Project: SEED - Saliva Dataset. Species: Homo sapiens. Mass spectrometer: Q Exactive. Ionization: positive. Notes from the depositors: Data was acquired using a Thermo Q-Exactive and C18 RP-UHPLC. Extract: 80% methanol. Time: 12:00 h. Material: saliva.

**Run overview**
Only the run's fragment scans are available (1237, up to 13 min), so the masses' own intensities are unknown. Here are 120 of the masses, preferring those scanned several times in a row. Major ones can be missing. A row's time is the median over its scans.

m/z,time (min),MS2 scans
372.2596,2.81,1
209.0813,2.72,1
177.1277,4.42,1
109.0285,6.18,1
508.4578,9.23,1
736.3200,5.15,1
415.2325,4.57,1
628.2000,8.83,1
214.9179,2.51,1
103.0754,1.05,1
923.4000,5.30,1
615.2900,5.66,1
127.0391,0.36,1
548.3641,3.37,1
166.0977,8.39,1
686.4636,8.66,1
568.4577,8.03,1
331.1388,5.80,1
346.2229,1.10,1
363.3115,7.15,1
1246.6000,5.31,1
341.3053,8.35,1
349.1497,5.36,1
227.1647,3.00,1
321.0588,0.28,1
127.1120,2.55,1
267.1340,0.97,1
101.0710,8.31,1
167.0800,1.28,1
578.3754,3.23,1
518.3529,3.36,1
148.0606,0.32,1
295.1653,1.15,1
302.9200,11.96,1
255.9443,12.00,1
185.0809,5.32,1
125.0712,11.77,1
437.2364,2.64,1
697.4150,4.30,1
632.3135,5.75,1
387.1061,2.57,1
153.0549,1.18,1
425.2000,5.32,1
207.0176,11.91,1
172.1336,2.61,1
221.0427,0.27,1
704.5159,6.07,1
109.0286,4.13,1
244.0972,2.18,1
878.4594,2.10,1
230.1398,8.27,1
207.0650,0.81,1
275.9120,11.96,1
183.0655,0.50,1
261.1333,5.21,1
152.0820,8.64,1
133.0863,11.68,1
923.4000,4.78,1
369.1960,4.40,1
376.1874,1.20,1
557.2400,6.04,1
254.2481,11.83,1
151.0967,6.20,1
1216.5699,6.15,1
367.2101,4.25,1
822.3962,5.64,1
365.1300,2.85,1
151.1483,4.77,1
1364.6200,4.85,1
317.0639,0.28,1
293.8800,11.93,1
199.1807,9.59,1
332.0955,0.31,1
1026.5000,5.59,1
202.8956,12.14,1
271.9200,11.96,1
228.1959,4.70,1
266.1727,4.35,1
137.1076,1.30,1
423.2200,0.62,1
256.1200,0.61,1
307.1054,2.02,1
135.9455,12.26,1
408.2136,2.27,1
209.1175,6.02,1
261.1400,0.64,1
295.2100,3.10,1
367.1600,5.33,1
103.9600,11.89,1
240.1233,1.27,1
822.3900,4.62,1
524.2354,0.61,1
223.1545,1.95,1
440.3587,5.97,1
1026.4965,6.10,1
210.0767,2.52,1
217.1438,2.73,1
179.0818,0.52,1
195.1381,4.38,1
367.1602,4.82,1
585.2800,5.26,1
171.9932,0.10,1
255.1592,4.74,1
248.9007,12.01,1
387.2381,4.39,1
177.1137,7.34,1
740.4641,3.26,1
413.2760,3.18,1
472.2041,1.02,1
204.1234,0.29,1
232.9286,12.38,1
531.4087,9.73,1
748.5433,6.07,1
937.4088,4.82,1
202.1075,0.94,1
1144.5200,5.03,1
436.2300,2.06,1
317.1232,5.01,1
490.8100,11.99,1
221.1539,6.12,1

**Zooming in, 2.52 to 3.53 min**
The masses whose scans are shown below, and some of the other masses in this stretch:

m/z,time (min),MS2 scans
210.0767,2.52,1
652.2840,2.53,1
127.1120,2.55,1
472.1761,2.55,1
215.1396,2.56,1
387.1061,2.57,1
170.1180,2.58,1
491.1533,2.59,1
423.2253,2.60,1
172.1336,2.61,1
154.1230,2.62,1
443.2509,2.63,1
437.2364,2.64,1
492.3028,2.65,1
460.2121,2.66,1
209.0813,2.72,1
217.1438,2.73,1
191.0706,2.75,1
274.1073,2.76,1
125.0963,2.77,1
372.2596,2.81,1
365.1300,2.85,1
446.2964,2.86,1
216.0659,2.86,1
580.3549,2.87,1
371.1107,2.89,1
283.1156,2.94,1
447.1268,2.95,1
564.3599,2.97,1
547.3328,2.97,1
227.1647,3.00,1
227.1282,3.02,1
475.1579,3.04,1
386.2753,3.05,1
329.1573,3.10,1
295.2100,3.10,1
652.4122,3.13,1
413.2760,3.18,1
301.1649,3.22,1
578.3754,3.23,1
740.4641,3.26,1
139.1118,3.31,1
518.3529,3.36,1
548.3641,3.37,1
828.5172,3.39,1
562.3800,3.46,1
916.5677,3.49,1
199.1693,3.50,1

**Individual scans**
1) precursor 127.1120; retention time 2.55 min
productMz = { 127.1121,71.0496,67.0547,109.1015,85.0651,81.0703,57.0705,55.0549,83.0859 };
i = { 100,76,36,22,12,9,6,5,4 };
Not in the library, but it fragments like Linalool (C=CC(C)(O)CCC=C(C)C) offset by -28.0313 = -C2H4. Formula C8H14O, [M+H]+. The scaffold is a hypothesis.
Annotated peaks:
55.0549 C4H7+ (loss of C4H8O)
57.0705 C4H9+ (loss of C4H6O)
67.0547 C5H7+ (loss of C3H8O)
71.0496 C4H7O+ (loss of C4H8)
81.0703 C6H9+ (loss of C2H6O)
83.0859 C6H11+ (loss of C2H4O)
85.0651 C5H9O+ (loss of C3H6)
109.1015 C8H13+ (loss of H2O)
127.1121 C8H15O+ precursor

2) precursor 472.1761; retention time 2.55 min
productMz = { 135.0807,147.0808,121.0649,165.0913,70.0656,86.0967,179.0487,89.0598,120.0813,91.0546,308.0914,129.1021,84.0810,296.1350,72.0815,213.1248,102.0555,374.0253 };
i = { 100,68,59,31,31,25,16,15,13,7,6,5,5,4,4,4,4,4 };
Small ions: 135.0807 C9H11O+, 121.0649 C8H9O+, 120.0813 C8H10N+, 91.0546 C7H7+, 89.0598 C4H9O2+, 86.0967 C5H12N+, 84.0810 C5H10N+, 70.0656 C4H8N+. Possible markers: 89.0598 (polyethylene glycol unit), 86.0967 (leucine or isoleucine immonium), 70.0656 (proline immonium). Tentative formulas, best first: C20H30N3O8S+, score 0.09. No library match.

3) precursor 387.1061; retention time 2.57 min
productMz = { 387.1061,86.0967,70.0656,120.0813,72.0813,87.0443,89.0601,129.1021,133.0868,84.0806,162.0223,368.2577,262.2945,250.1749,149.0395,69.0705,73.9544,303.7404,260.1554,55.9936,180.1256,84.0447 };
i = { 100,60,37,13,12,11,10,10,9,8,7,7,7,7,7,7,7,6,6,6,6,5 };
Small ions: 133.0868 C6H13O3+, 129.1021 C6H13N2O+, 120.0813 C8H10N+, 89.0601 C4H9O2+, 87.0443 C4H7O2+, 86.0967 C5H12N+, 84.0806 C5H10N+, 84.0447 C4H6NO+, 72.0813 C4H10N+, 70.0656 C4H8N+, 69.0705 C5H9+. Possible markers: 120.0813 (phenylalanine immonium), 89.0601 (polyethylene glycol unit), 86.0967 (leucine or isoleucine immonium). Formula: undetermined. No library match.

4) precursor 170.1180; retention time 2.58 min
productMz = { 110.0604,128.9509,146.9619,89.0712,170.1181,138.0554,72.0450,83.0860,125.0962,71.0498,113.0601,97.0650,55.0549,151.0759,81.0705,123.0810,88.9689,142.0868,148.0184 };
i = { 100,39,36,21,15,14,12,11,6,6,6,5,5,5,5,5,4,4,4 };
Composition C9H16NO2+; not identified further. (p = 0.94).
Annotated peaks:
55.0549 C4H7+ (loss of C5H9NO2)
71.0498 C4H7O+ (loss of C5H9NO)
72.0450 C3H6NO+ (loss of C6H10O)
81.0705 C6H9+ (loss of C3H7NO2)
83.0860 C6H11+ (loss of C3H5NO2)
97.0650 C6H9O+ (loss of C3H7NO)
110.0604 C6H8NO+ (loss of C3H8O)
113.0601 C6H9O2+ (loss of C3H7N)
123.0810 C8H11O+ (loss of CH5NO)
125.0962 C8H13O+ (loss of CH3NO)
142.0868 C7H12NO2+ (loss of C2H4)
170.1181 C9H16NO2+ precursor

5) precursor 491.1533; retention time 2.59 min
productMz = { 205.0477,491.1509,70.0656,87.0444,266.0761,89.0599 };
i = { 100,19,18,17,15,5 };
Small ions: 89.0599 C4H9O2+, 87.0444 C4H7O2+, 70.0656 C4H8N+. Possible markers: 70.0656 (proline immonium). Formula: undetermined. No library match.

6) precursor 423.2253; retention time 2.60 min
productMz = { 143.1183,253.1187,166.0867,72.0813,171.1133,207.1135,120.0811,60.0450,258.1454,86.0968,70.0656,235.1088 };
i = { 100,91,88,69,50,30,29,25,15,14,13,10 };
Ion C20H31N4O6+, likely [M+H]+ of C20H30N4O6; structure open. (p = 0.97). Class: Polypeptides.
Ranked candidates for C20H30N4O6 [M+H]+:
CC(C)CC(NC(=O)CN)C(=O)NC(CO)C(=O)NC(Cc1ccccc1)C(=O)O (in silico) (12%)
CCC(C)C(NC(=O)CN)C(=O)NC(CO)C(=O)NC(Cc1ccccc1)C(=O)O (in silico) (6%)
not listed (82%)
Annotated peaks:
60.0450 C2H6NO+
70.0656 C4H8N+
72.0813 C4H10N+
86.0968 C5H12N+
120.0811 C8H10N+
143.1183 C7H15N2O+
166.0867 C9H12NO2+
171.1133 C8H15N2O2+
207.1135 C11H15N2O2+
235.1088 C12H15N2O3+ (loss of C8H16N2O3)
253.1187 C12H17N2O4+ (loss of C8H14N2O2)
258.1454 C11H20N3O4+ (loss of C9H11NO2)

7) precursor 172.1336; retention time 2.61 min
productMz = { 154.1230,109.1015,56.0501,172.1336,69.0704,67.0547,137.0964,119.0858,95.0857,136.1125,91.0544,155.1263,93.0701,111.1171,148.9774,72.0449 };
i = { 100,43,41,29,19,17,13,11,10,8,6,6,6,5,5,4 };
Ion C9H18NO2+, likely [M+H]+ of C9H17NO2; structure open. (p = 0.76).
Annotated peaks:
56.0501 C3H6N+ (loss of C6H12O2)
67.0547 C5H7+ (loss of C4H11NO2)
69.0704 C5H9+ (loss of C4H9NO2)
72.0449 C3H6NO+ (loss of C6H12O)
91.0544 C7H7+
93.0701 C7H9+
95.0857 C7H11+ (loss of C2H7NO2)
109.1015 C8H13+ (loss of CH5NO2)
111.1171 C8H15+ (loss of CH3NO2)
119.0858 C9H11+ (loss of 2 H2O + NH3)
136.1125 C9H14N+ (loss of 2 H2O)
137.0964 C9H13O+ (loss of H2O + NH3)
154.1230 C9H16NO+ (loss of H2O)
172.1336 C9H18NO2+ precursor

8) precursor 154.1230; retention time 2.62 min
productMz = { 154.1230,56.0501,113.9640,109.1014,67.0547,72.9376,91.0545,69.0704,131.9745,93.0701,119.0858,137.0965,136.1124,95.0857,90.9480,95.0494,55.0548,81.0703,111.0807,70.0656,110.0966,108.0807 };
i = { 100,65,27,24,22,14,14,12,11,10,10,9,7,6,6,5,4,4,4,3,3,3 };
Comes out with scan 7, and together they fit one molecule, C9H17NO2, as [M+H]+ there and [M+H-H2O]+ here. That would make the ion C9H16NO+.
Annotated peaks:
55.0548 C4H7+ (loss of C5H9NO)
56.0501 C3H6N+ (loss of C6H10O)
67.0547 C5H7+ (loss of C4H9NO)
69.0704 C5H9+ (loss of C4H7NO)
70.0656 C4H8N+ (loss of C5H8O)
81.0703 C6H9+ (loss of C3H7NO)
91.0545 C7H7+
93.0701 C7H9+ (loss of C2H7NO)
95.0494 C6H7O+ (loss of C3H9N)
95.0857 C7H11+ (loss of C2H5NO)
108.0807 C7H10N+ (loss of C2H6O)
109.1014 C8H13+ (loss of CH3NO)
110.0966 C7H12N+ (loss of C2H4O)
111.0807 C7H11O+ (loss of C2H5N)
119.0858 C9H11+ (loss of H2O + NH3)
136.1124 C9H14N+ (loss of H2O)
137.0965 C9H13O+ (loss of NH3)
154.1230 C9H16NO+ precursor

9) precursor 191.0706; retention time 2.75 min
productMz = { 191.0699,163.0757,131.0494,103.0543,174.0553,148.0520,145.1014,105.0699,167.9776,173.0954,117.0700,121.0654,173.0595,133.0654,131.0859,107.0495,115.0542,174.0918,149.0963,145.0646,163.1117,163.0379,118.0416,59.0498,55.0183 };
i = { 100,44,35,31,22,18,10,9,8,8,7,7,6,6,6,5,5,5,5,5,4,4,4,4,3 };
Composition C11H11O3+; not identified further. (p = 1.00).
Annotated peaks:
55.0183 C3H3O+ (loss of C8H8O2)
59.0498 C3H7O+ (loss of C8H4O2)
103.0543 C8H7+ (loss of C3H4O3)
105.0699 C8H9+ (loss of C3H2O3)
107.0495 C7H7O+ (loss of C4H4O2)
115.0542 C9H7+ (loss of C2H4O3)
117.0700 C9H9+ (loss of C2H2O3)
121.0654 C8H9O+ (loss of C3H2O2)
131.0494 C9H7O+ (loss of C2H4O2)
133.0654 C9H9O+ (loss of C2H2O2)
145.0646 C10H9O+ (loss of CH2O2)
148.0520 C9H8O2+•
163.0757 C10H11O2+ (loss of CO)
173.0595 C11H9O2+ (loss of H2O)
191.0699 C11H11O3+ precursor

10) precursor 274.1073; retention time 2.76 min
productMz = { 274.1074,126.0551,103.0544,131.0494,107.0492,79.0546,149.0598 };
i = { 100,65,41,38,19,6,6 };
Composition C15H16NO4+; not identified further. A better scan would help confirm this. (p = 0.94).
Ranked candidates for C15H15NO4 [M+H]+:
Cc1cc(O)cc(=O)n1C(Cc1ccccc1)C(=O)O (15%)
Cc1c(O)c(=O)ccn1C(Cc1ccccc1)C(=O)O (13%)
not listed (72%)
Annotated peaks:
79.0546 C6H7+ (loss of C9H9NO4)
103.0544 C8H7+ (loss of C7H9NO4)
107.0492 C7H7O+ (loss of C8H9NO3)
126.0551 C6H8NO2+ (loss of C9H8O2)
131.0494 C9H7O+ (loss of C6H9NO3)
149.0598 C9H9O2+ (loss of C6H7NO2)
274.1074 C15H16NO4+ precursor

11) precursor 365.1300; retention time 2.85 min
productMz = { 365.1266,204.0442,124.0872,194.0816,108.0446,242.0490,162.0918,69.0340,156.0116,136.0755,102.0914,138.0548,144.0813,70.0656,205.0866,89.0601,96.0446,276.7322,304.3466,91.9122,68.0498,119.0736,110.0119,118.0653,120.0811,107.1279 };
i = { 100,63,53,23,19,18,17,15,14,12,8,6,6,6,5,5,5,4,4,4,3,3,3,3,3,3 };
Ion C16H21N4O4S+, likely [M+H]+ of C16H20N4O4S; structure open. (p = 0.97). Class: Benzene and substituted derivatives.
Annotated peaks:
68.0498 C4H6N+
69.0340 C4H5O+
70.0656 C4H8N+
96.0446 C5H6NO+
102.0914 C5H12NO+
108.0446 C6H6NO+
118.0653 C8H8N+
120.0811 C8H10N+
124.0872 C6H10N3+
136.0755 C8H10NO+
138.0548 C7H8NO2+
144.0813 C10H10N+
156.0116 C6H6NO2S+
162.0918 C10H12NO+
194.0816 C10H12NO3+ (loss of C6H9N3OS)
205.0866 C12H13O3+ (loss of C4H8N4OS)
242.0490 C10H12NO4S+ (loss of C6H9N3)
365.1266 C16H21N4O4S+ precursor

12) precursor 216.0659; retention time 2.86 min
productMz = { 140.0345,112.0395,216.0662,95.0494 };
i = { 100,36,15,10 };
Ion C12H10NO3+, likely [M+H]+ of C12H9NO3; structure open. (p = 0.89).
Annotated peaks:
95.0494 C6H7O+ (loss of C6H3NO2)
112.0395 C5H6NO2+ (loss of C7H4O)
140.0345 C6H6NO3+ (loss of C6H4)
216.0662 C12H10NO3+ precursor

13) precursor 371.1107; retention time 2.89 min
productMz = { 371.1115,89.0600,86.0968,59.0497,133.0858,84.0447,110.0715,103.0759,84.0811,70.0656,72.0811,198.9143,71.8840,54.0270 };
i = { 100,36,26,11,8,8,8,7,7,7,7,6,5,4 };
Small ions: 110.0715 C5H8N3+, 103.0759 C5H11O2+, 89.0600 C4H9O2+, 86.0968 C5H12N+, 84.0811 C5H10N+, 84.0447 C4H6NO+, 72.0811 C4H10N+, 70.0656 C4H8N+, 59.0497 C3H7O+. Possible markers: 110.0715 (histidine immonium), 89.0600 (polyethylene glycol unit), 86.0968 (leucine or isoleucine immonium). Tentative formulas, best first: C16H15N6O5+, score 0.22. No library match.

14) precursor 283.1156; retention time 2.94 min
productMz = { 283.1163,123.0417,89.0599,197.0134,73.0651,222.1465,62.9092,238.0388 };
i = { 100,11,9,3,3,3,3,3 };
Ion formula probably C12H20NaO6+. (p = 0.85).
Annotated peaks:
73.0651 C4H9O+
89.0599 C4H9O2+ (loss of C8H11NaO4)
123.0417 C5H8NaO2+ (loss of C7H12O4)
283.1163 C12H20NaO6+ precursor

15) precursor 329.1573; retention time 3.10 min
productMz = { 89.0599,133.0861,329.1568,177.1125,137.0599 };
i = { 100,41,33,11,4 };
Tentative formulas, best first: C14H26NaO7+, score 0.62. The first would be C14H26O7 as [M+Na]+. Assuming C14H26NaO7+: peaks explained: 177.1125 C8H17O4+, 137.0599 C8H9O2+, 133.0861 C6H13O3+, 89.0599 C4H9O2+. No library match.

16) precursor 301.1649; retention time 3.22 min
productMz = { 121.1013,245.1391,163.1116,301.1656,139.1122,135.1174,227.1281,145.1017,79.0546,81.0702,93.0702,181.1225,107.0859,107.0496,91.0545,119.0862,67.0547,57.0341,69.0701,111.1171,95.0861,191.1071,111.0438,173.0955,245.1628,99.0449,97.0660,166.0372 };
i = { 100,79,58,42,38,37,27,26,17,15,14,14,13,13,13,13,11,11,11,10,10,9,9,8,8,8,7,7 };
Composition C15H25O6+; not identified further. (p = 0.99).
Annotated peaks:
57.0341 C3H5O+
67.0547 C5H7+
69.0701 C5H9+
79.0546 C6H7+
81.0702 C6H9+
91.0545 C7H7+
93.0702 C7H9+
95.0861 C7H11+
97.0660 C6H9O+
99.0449 C5H7O2+
107.0496 C7H7O+ (loss of C8H18O5)
107.0859 C8H11+ (loss of C7H14O6)
111.0438 C6H7O2+ (loss of C9H18O4)
111.1171 C8H15+ (loss of C7H10O6)
119.0862 C9H11+ (loss of C6H14O6)
121.1013 C9H13+ (loss of C6H12O6)
135.1174 C10H15+ (loss of C5H10O6)
139.1122 C9H15O+ (loss of C6H10O5)
145.1017 C11H13+
163.1116 C11H15O+ (loss of C4H10O5)
173.0955 C12H13O+
181.1225 C11H17O2+ (loss of C4H8O4)
191.1071 C12H15O2+
227.1281 C12H19O4+ (loss of C3H6O2)
245.1391 C12H21O5+ (loss of C3H4O)
301.1656 C15H25O6+ precursor

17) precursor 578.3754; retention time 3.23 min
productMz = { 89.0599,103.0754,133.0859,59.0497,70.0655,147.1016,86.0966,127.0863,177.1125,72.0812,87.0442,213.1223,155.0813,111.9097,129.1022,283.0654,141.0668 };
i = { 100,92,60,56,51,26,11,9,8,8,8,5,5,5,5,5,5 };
Composition C25H56NO13+; not identified further. (p = 0.99). Class: Organooxygen compounds.
Annotated peaks:
59.0497 C3H7O+
87.0442 C4H7O2+
89.0599 C4H9O2+
103.0754 C5H11O2+
133.0859 C6H13O3+
147.1016 C7H15O3+
177.1125 C8H17O4+
283.0654 C9H15O10+

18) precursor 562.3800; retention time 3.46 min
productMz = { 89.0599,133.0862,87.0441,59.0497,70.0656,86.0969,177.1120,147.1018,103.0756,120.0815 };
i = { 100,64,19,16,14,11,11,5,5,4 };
Ion C25H56NO12+, likely [M+NH4]+ of C25H52O12; structure open. (p = 0.97). Class: Organooxygen compounds.
Ranked candidates for C25H52O12 [M+NH4]+:
CC(C)OCCOCCOCCOCCOCCOCCOCCOCCOCCOCCOCCO (6%)
CCOCCOCCOCCOCCOCCOCCOCCOCCOCCOCCOCCOC (5%)
CC(COCCOCCOCCOCCOCCO)OCC(C)OCC(C)OCCOCCOCCO (in silico) (4%)
not listed (85%)
Annotated peaks:
59.0497 C3H7O+
87.0441 C4H7O2+
89.0599 C4H9O2+
103.0756 C5H11O2+
133.0862 C6H13O3+
147.1018 C7H15O3+
177.1120 C8H17O4+

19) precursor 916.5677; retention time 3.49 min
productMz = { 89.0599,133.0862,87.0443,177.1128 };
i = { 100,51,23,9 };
[M+NH4]+ of C40H82O21, probably OCCOCCOCCOCCOCCOCCOCCOCCOCCOCCOCCOCCOCCOCCOCCOCCOCCOCCOCCOCCO. (p = 0.75). Class: Organooxygen compounds.
Ranked candidates for C40H82O21 [M+NH4]+:
OCCOCCOCCOCCOCCOCCOCCOCCOCCOCCOCCOCCOCCOCCOCCOCCOCCOCCOCCOCCO (75%)
not listed (25%)
Annotated peaks:
87.0443 C4H7O2+
89.0599 C4H9O2+ from *CCOCCO
133.0862 C6H13O3+ from *CCOCCOCCO
177.1128 C8H17O4+ from *CCOCCOCCOCCO

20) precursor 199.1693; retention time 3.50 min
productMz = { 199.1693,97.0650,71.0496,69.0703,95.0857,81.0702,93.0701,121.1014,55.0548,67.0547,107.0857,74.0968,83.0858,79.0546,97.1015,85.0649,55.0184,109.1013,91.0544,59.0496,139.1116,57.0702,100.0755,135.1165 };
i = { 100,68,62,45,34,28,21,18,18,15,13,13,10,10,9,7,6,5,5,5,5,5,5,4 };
Composition C12H23O2+; not identified further. (p = 1.00).
Annotated peaks:
55.0184 C3H3O+ (loss of C9H20O)
55.0548 C4H7+ (loss of C8H16O2)
57.0702 C4H9+ (loss of C8H14O2)
59.0496 C3H7O+ (loss of C9H16O)
67.0547 C5H7+ (loss of C7H16O2)
69.0703 C5H9+ (loss of C7H14O2)
71.0496 C4H7O+ (loss of C8H16O)
79.0546 C6H7+
81.0702 C6H9+ (loss of C6H14O2)
83.0858 C6H11+ (loss of C6H12O2)
85.0649 C5H9O+ (loss of C7H14O)
91.0544 C7H7+
93.0701 C7H9+
95.0857 C7H11+ (loss of C5H12O2)
97.0650 C6H9O+ (loss of C6H14O)
97.1015 C7H13+ (loss of C5H10O2)
107.0857 C8H11+
109.1013 C8H13+ (loss of C4H10O2)
121.1014 C9H13+
135.1165 C10H15+
139.1116 C9H15O+ (loss of C3H8O)
199.1693 C12H23O2+ precursor

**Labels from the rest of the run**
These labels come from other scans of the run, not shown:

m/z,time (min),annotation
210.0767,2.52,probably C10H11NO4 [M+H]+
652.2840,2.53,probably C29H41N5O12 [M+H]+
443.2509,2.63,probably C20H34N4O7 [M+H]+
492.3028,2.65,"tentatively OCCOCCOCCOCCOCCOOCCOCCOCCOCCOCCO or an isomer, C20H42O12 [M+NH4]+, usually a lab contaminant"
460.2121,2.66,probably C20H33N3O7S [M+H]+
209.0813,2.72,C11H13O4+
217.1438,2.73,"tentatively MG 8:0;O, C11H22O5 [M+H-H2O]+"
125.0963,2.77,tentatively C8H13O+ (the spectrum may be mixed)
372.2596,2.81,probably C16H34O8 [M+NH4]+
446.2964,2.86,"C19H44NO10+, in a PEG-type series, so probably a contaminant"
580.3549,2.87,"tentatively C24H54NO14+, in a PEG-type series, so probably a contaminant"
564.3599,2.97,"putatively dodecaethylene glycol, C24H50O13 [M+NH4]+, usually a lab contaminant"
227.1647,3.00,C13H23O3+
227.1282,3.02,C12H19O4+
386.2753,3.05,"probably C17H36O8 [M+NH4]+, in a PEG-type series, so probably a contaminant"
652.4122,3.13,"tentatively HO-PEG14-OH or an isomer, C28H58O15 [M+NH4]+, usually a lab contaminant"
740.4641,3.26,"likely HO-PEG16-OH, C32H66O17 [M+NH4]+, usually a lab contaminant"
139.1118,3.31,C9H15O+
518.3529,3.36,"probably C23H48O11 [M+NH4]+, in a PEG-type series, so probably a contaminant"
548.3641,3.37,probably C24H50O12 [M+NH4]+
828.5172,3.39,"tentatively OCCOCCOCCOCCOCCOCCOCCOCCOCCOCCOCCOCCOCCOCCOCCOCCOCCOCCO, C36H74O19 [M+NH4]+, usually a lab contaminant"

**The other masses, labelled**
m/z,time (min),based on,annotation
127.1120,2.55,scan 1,probably C8H14O [M+H]+
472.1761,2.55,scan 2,unassigned
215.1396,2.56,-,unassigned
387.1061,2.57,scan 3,unassigned
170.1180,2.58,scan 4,C9H16NO2+
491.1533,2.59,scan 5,unassigned
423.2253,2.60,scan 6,probably C20H30N4O6 [M+H]+
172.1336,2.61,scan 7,probably C9H17NO2 [M+H]+
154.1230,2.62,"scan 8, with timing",probably [M+H-H2O]+ of the molecule that gives 172.1336 (C9H17NO2)
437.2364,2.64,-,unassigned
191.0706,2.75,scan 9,C11H11O3+
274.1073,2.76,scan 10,probably C15H16NO4+
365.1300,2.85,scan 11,probably C16H20N4O4S [M+H]+
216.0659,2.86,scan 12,probably C12H9NO3 [M+H]+
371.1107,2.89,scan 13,unassigned
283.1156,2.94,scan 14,tentatively C12H20NaO6+
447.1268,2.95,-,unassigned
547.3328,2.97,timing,"probably [M+H]+ of the molecule that gives 564.3599 (putatively dodecaethylene glycol), usually a lab contaminant"
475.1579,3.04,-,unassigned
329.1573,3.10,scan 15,unassigned
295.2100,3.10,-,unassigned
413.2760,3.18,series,"likely a PEG-type polymer or detergent, in a series with steps of C2H4O"
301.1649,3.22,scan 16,C15H25O6+
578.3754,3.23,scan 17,C25H56NO13+
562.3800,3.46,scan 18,"probably C25H52O12 [M+NH4]+, in a PEG-type series, so probably a contaminant"
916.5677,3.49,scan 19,"likely OCCOCCOCCOCCOCCOCCOCCOCCOCCOCCOCCOCCOCCOCCOCCOCCOCCOCCOCCOCCO, C40H82O21 [M+NH4]+, usually a lab contaminant"
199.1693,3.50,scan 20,C12H23O2+

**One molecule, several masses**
- At 2.61 min, 2 masses probably come from one molecule, C9H17NO2: 172.1336 [M+H]+ and 154.1230 [M+H-H2O]+.
- At 2.97 min, 2 masses probably come from one molecule, putatively dodecaethylene glycol (C24H50O13), usually a lab contaminant: 564.3599 [M+NH4]+ and 547.3328 [M+H]+.